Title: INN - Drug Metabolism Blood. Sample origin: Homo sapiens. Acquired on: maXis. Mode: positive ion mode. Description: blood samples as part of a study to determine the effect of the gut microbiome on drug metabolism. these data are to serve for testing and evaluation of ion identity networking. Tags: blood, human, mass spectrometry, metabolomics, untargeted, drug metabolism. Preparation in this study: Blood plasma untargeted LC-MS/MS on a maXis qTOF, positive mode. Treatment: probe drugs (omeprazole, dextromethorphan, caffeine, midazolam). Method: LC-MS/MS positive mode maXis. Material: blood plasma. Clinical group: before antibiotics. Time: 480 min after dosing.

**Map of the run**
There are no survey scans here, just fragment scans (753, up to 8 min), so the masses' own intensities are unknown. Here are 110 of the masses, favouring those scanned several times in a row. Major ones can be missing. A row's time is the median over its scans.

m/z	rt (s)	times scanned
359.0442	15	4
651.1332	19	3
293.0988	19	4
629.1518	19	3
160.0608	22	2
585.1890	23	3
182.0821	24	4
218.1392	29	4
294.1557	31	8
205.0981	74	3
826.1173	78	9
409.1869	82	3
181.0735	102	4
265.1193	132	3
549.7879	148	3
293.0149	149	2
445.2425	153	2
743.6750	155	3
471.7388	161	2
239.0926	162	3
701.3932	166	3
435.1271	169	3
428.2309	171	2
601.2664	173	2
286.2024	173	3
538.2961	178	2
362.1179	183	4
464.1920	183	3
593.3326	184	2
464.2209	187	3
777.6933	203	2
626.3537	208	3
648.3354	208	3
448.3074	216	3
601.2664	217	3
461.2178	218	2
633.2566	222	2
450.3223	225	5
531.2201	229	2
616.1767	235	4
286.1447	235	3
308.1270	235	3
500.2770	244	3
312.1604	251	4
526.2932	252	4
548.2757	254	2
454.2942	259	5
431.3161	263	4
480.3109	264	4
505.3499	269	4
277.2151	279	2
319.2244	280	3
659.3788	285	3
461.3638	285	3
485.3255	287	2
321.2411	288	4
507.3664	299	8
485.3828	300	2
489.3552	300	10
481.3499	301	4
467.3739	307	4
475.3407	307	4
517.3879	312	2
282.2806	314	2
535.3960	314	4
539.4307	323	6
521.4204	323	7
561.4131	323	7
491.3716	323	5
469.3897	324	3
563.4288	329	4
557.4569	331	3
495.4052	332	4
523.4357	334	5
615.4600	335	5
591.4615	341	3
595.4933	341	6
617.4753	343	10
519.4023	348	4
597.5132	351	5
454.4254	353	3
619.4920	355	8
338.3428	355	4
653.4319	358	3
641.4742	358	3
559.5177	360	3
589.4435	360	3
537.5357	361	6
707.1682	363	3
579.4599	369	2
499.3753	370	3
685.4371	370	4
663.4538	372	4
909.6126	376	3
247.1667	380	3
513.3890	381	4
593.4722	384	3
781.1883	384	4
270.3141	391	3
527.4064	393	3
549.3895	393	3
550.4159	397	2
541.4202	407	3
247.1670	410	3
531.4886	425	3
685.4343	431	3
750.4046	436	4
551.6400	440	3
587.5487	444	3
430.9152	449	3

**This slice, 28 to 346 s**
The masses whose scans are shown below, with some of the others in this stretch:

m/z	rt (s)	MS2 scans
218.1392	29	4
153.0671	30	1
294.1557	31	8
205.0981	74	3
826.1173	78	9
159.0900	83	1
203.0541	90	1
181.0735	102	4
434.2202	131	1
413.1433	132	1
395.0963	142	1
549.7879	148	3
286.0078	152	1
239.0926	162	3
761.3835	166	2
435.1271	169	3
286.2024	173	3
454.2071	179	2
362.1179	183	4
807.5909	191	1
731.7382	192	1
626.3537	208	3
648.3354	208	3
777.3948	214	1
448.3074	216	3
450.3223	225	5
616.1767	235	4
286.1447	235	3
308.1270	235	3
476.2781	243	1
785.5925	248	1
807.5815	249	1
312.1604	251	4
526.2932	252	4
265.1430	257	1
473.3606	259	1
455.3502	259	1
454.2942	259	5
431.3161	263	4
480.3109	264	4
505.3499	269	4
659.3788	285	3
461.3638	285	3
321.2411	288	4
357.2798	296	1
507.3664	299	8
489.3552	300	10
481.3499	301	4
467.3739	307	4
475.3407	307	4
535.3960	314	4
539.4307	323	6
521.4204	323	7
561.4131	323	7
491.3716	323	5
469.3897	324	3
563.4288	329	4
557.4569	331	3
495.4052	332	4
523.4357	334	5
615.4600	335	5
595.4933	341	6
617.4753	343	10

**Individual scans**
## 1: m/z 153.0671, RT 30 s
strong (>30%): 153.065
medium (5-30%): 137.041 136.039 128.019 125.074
Ion formula probably C7H9N2O2+.

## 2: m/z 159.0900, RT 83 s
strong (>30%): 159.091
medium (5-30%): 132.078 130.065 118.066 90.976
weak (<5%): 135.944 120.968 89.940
Ion formula C10H11N2+; adduct and structure open. This scan alone may not settle the call.

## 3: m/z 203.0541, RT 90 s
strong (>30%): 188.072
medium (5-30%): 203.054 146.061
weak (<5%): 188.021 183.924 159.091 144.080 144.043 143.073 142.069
Reads as calcium adduct ion (CaC6H15N2OS+).

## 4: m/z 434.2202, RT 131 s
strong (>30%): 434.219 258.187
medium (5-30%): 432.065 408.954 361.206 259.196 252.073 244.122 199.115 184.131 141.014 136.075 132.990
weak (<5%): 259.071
[M+H]+ of C23H31NO7; a weak lead is dextrorphan O-glucuronide, CN1CCC23CCCCC2C1Cc1ccc(OC2OC(C(=O)O)C(O)C(O)C2O)cc13 or something close to it.
Fragment ions:
- 434.219: precursor
- 258.187: C17H24NO+
- 184.131: C10H18NO2+
- 136.075: C8H10NO+

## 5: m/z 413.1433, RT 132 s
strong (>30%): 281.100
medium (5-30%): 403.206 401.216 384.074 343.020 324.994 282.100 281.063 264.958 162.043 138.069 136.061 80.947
Likely N6-Threonylcarbamoyladenosine, CC(O)C(NC(=O)Nc1ncnc2c1ncn2C1OC(CO)C(O)C1O)C(=O)O or a close isomer (C15H20N6O8, [M+H]+).
Fragment ions:
- 281.100: C10H13N6O4+
Candidates for C15H20N6O8 [M+H]+, with the chance of each:
- 44% N6-Threonylcarbamoyladenosine, CC(O)C(NC(=O)Nc1ncnc2c1ncn2C1OC(CO)C(O)C1O)C(=O)O
- 9% CC(O)C(NC(=O)Nc1ncnc2c1ncn2C1(CO)OCC(O)C1O)C(=O)O
- 8% CC(O)C(NC(=O)Nc1ncnc2c1ncn2C1(O)COC(CO)C1O)C(=O)O
- 39% none of these

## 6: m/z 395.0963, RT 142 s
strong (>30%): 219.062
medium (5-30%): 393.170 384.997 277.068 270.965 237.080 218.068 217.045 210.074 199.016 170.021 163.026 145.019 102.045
Ion formula probably C16H20NaO10+. This scan alone may not settle the call.
Fragment ions:
- 219.062: C10H12NaO4+
- 217.045: C10H10NaO4+

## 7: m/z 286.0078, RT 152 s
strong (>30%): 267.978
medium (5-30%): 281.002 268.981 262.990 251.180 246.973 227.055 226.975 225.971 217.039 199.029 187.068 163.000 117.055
Reads as inorganic or metal-containing ion.

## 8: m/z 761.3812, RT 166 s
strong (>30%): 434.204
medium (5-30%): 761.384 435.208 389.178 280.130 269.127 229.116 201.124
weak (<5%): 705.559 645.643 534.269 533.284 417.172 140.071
Ion formula probably C38H54N6NaO9+.
Fragment ions:
- 761.384: precursor
- 140.071: C7H10NO2+

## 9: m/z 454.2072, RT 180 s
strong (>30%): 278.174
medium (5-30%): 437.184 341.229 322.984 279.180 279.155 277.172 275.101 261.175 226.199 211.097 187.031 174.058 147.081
Losses from the precursor: C6H8O6 to 278.174.

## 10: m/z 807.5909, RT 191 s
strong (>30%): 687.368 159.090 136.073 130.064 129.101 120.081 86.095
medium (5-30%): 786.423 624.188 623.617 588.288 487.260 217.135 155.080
Small ions: 86.095 C5H12N+.

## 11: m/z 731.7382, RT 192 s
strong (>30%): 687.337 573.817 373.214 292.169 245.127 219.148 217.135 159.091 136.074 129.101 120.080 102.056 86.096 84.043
Ranked ion formulas (unconfirmed): C48H95N2O2+ 0.25. Small ions: 102.056 C4H8NO2+, 86.096 C5H12N+.

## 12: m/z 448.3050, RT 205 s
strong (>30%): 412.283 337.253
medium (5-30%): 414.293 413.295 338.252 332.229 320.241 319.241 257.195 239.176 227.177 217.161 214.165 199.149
Ion formula C26H42NO5+; adduct and structure open.
Fragment ions:
- 412.283: C26H38NO3+ (loss of 2 H2O)
- 338.252: C23H32NO+
- 337.253: C24H33O+
- 320.241: C16H34NO5+
- 319.241: C24H31+
- 227.177: C17H23+
- 217.161: C15H21O+
- 199.149: C15H19+

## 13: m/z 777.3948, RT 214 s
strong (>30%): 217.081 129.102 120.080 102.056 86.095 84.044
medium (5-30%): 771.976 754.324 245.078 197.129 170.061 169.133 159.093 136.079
Small ions: 102.056 C4H8NO2+, 86.095 C5H12N+.

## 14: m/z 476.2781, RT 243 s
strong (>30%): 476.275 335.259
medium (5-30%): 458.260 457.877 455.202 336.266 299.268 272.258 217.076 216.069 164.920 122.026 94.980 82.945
lysophosphatidylethanolamine; LPE 18:3; C23H42NO7P; [M+H]+. Double-bond position and branching are not determined.
Fragment ions:
- 476.275: precursor
- 336.266: C17H39NO3P+
- 335.259: C21H35O3+
- 272.258: C16H34NO2+

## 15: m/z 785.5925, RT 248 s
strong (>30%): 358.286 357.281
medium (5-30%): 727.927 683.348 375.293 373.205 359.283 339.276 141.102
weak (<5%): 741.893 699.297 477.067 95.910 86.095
Ion formula C48H81O8+; adduct and structure open.
Fragment ions:
- 375.293: C24H39O3+
- 373.205: C22H29O5+
- 357.281: C24H37O2+

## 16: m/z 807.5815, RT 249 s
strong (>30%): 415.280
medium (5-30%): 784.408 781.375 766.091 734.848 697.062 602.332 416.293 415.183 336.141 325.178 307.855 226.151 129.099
Ion formula probably C48H80NaO8+. This scan alone may not settle the call.
Candidates for C24H40O4 [2M+Na]+, with the chance of each:
- 16% ChenoDeoxyCholic acid, CC(CCC(=O)O)C1CCC2C3C(O)CC4CC(O)CCC4(C)C3CCC12C
- 6% COCOC1CC23CCC4C(C)(COC(C)=O)CCCC4(C)C2CCC1(C)C3
- 4% AKML A, CC1CCCC=CCCCCCCCCC(O)CC=CC(O)CC=CC(=O)O1
- 4% COC(=O)CC(C)C1CCC2C3C(O)CC4CC(O)CCC4(C)C3CCC12C
- 3% CCCCCCCCCCCCCCCC1=C(OC)C(=O)C(C)=C(OC)C1=O
- 67% none of these

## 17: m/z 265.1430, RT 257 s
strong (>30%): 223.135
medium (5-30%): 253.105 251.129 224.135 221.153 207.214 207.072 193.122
Ion formula C15H21O4+; adduct and structure open.
Fragment ions:
- 251.129: C14H19O4+ (loss of CH2)
- 223.135: C13H19O3+ (loss of C2H2O)
- 221.153: C14H21O2+ (loss of CO2)
- 193.122: C12H17O2+ (loss of C3H4O2)

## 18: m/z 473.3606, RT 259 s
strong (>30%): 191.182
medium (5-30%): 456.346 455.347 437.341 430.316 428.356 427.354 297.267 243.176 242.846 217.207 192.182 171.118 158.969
Ion formula probably C30H49O4+. Some main peaks are unassigned, so the spectrum may be mixed.

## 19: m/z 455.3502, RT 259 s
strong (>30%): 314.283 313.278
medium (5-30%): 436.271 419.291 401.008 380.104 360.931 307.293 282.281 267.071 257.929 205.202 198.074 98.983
Ion formula probably C30H47O3+. This ion alone may not settle the call. Some main peaks are unassigned, so the spectrum may be mixed.

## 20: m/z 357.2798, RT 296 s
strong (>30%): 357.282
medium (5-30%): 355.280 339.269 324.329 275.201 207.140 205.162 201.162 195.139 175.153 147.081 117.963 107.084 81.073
Losses from the precursor: H2O to 339.269.

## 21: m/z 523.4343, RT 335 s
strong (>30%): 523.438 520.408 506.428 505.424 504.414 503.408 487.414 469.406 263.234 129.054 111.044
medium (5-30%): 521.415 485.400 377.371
The ion is best explained as C32H59O5+.
Fragment ions:
- 523.438: precursor
- 505.424: C32H57O4+ (loss of H2O)
- 487.414: C32H55O3+ (loss of 2 H2O)
- 469.406: C32H53O2+ (loss of 3 H2O)
- 263.234: C18H31O+
- 129.054: C6H9O3+
- 111.044: C6H7O2+

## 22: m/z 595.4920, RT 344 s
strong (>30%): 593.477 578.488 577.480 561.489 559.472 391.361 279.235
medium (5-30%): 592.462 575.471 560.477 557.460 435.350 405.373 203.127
Ion formula probably C36H67O6+.
Fragment ions:
- 577.480: C36H65O5+ (loss of H2O)
- 559.472: C36H63O4+ (loss of 2 H2O)
- 435.350: C27H47O4+
- 405.373: C27H49O2+
- 391.361: C26H47O2+
- 279.235: C18H31O2+
- 203.127: C10H19O4+

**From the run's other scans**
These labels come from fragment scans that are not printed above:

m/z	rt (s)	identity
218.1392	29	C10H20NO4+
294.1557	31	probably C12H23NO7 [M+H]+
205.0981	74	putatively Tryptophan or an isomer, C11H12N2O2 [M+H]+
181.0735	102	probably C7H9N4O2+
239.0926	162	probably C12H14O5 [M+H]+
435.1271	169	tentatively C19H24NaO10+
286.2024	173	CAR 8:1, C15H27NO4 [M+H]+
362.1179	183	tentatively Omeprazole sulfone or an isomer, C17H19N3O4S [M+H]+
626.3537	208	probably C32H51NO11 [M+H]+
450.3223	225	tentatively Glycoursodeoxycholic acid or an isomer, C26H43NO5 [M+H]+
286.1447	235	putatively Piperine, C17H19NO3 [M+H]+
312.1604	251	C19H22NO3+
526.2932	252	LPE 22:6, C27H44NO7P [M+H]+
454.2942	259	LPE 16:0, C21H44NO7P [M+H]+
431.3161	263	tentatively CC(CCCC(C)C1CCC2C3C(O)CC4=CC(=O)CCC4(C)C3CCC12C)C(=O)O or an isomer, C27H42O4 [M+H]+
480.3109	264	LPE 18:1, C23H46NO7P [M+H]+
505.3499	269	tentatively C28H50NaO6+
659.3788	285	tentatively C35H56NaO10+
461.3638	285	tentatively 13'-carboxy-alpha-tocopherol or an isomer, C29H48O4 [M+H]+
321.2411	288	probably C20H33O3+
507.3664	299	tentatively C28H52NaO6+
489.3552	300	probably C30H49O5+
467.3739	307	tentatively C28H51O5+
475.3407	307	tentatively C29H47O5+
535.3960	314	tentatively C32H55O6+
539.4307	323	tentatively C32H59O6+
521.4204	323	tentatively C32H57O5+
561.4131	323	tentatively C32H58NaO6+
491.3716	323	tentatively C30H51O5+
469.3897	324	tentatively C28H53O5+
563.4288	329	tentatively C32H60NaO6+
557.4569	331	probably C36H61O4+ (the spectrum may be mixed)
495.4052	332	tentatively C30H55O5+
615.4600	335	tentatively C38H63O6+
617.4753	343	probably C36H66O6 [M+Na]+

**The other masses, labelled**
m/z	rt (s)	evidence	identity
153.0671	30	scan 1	tentatively C7H9N2O2+
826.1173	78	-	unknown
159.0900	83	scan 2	probably C10H11N2+
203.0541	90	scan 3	probably a calcium adduct ion
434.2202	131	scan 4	tentatively dextrorphan O-glucuronide or an isomer, C23H31NO7 [M+H]+
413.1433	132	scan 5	likely N6-Threonylcarbamoyladenosine or an isomer, C15H20N6O8 [M+H]+
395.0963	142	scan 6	tentatively C16H20NaO10+
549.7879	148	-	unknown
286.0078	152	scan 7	probably an inorganic or metal-containing ion
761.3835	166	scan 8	tentatively C38H54N6NaO9+
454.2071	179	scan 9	unknown
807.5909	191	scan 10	unknown
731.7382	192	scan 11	unknown
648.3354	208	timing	probably [M+Na]+ of the molecule that gives 626.3537 (C32H51NO11)
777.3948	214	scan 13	unknown
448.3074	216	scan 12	C26H42NO5+
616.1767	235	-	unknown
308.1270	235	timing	probably [M+Na]+ of the molecule that gives 286.1447 (putatively Piperine)
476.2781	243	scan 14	LPE 18:3, C23H42NO7P [M+H]+
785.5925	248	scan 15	C48H81O8+
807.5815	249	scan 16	tentatively C48H80NaO8+
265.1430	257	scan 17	C15H21O4+
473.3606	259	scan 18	tentatively C30H49O4+ (the spectrum may be mixed)
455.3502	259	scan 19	tentatively C30H47O3+ (the spectrum may be mixed)
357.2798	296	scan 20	unknown
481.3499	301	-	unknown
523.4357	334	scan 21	C32H59O5+
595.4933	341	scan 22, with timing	probably [M+H]+ of the molecule that gives 617.4753 (C36H66O6)

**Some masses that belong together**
- At 208 s, 2 masses probably come from one molecule, C32H51NO11: 626.3537 [M+H]+ and 648.3354 [M+Na]+.
- At 235 s, 2 masses probably come from one molecule, putatively Piperine (C17H19NO3): 286.1447 [M+H]+ and 308.1270 [M+Na]+.
- At 343 s, 2 masses probably come from one molecule, C36H66O6: 617.4753 [M+Na]+ and 595.4933 [M+H]+.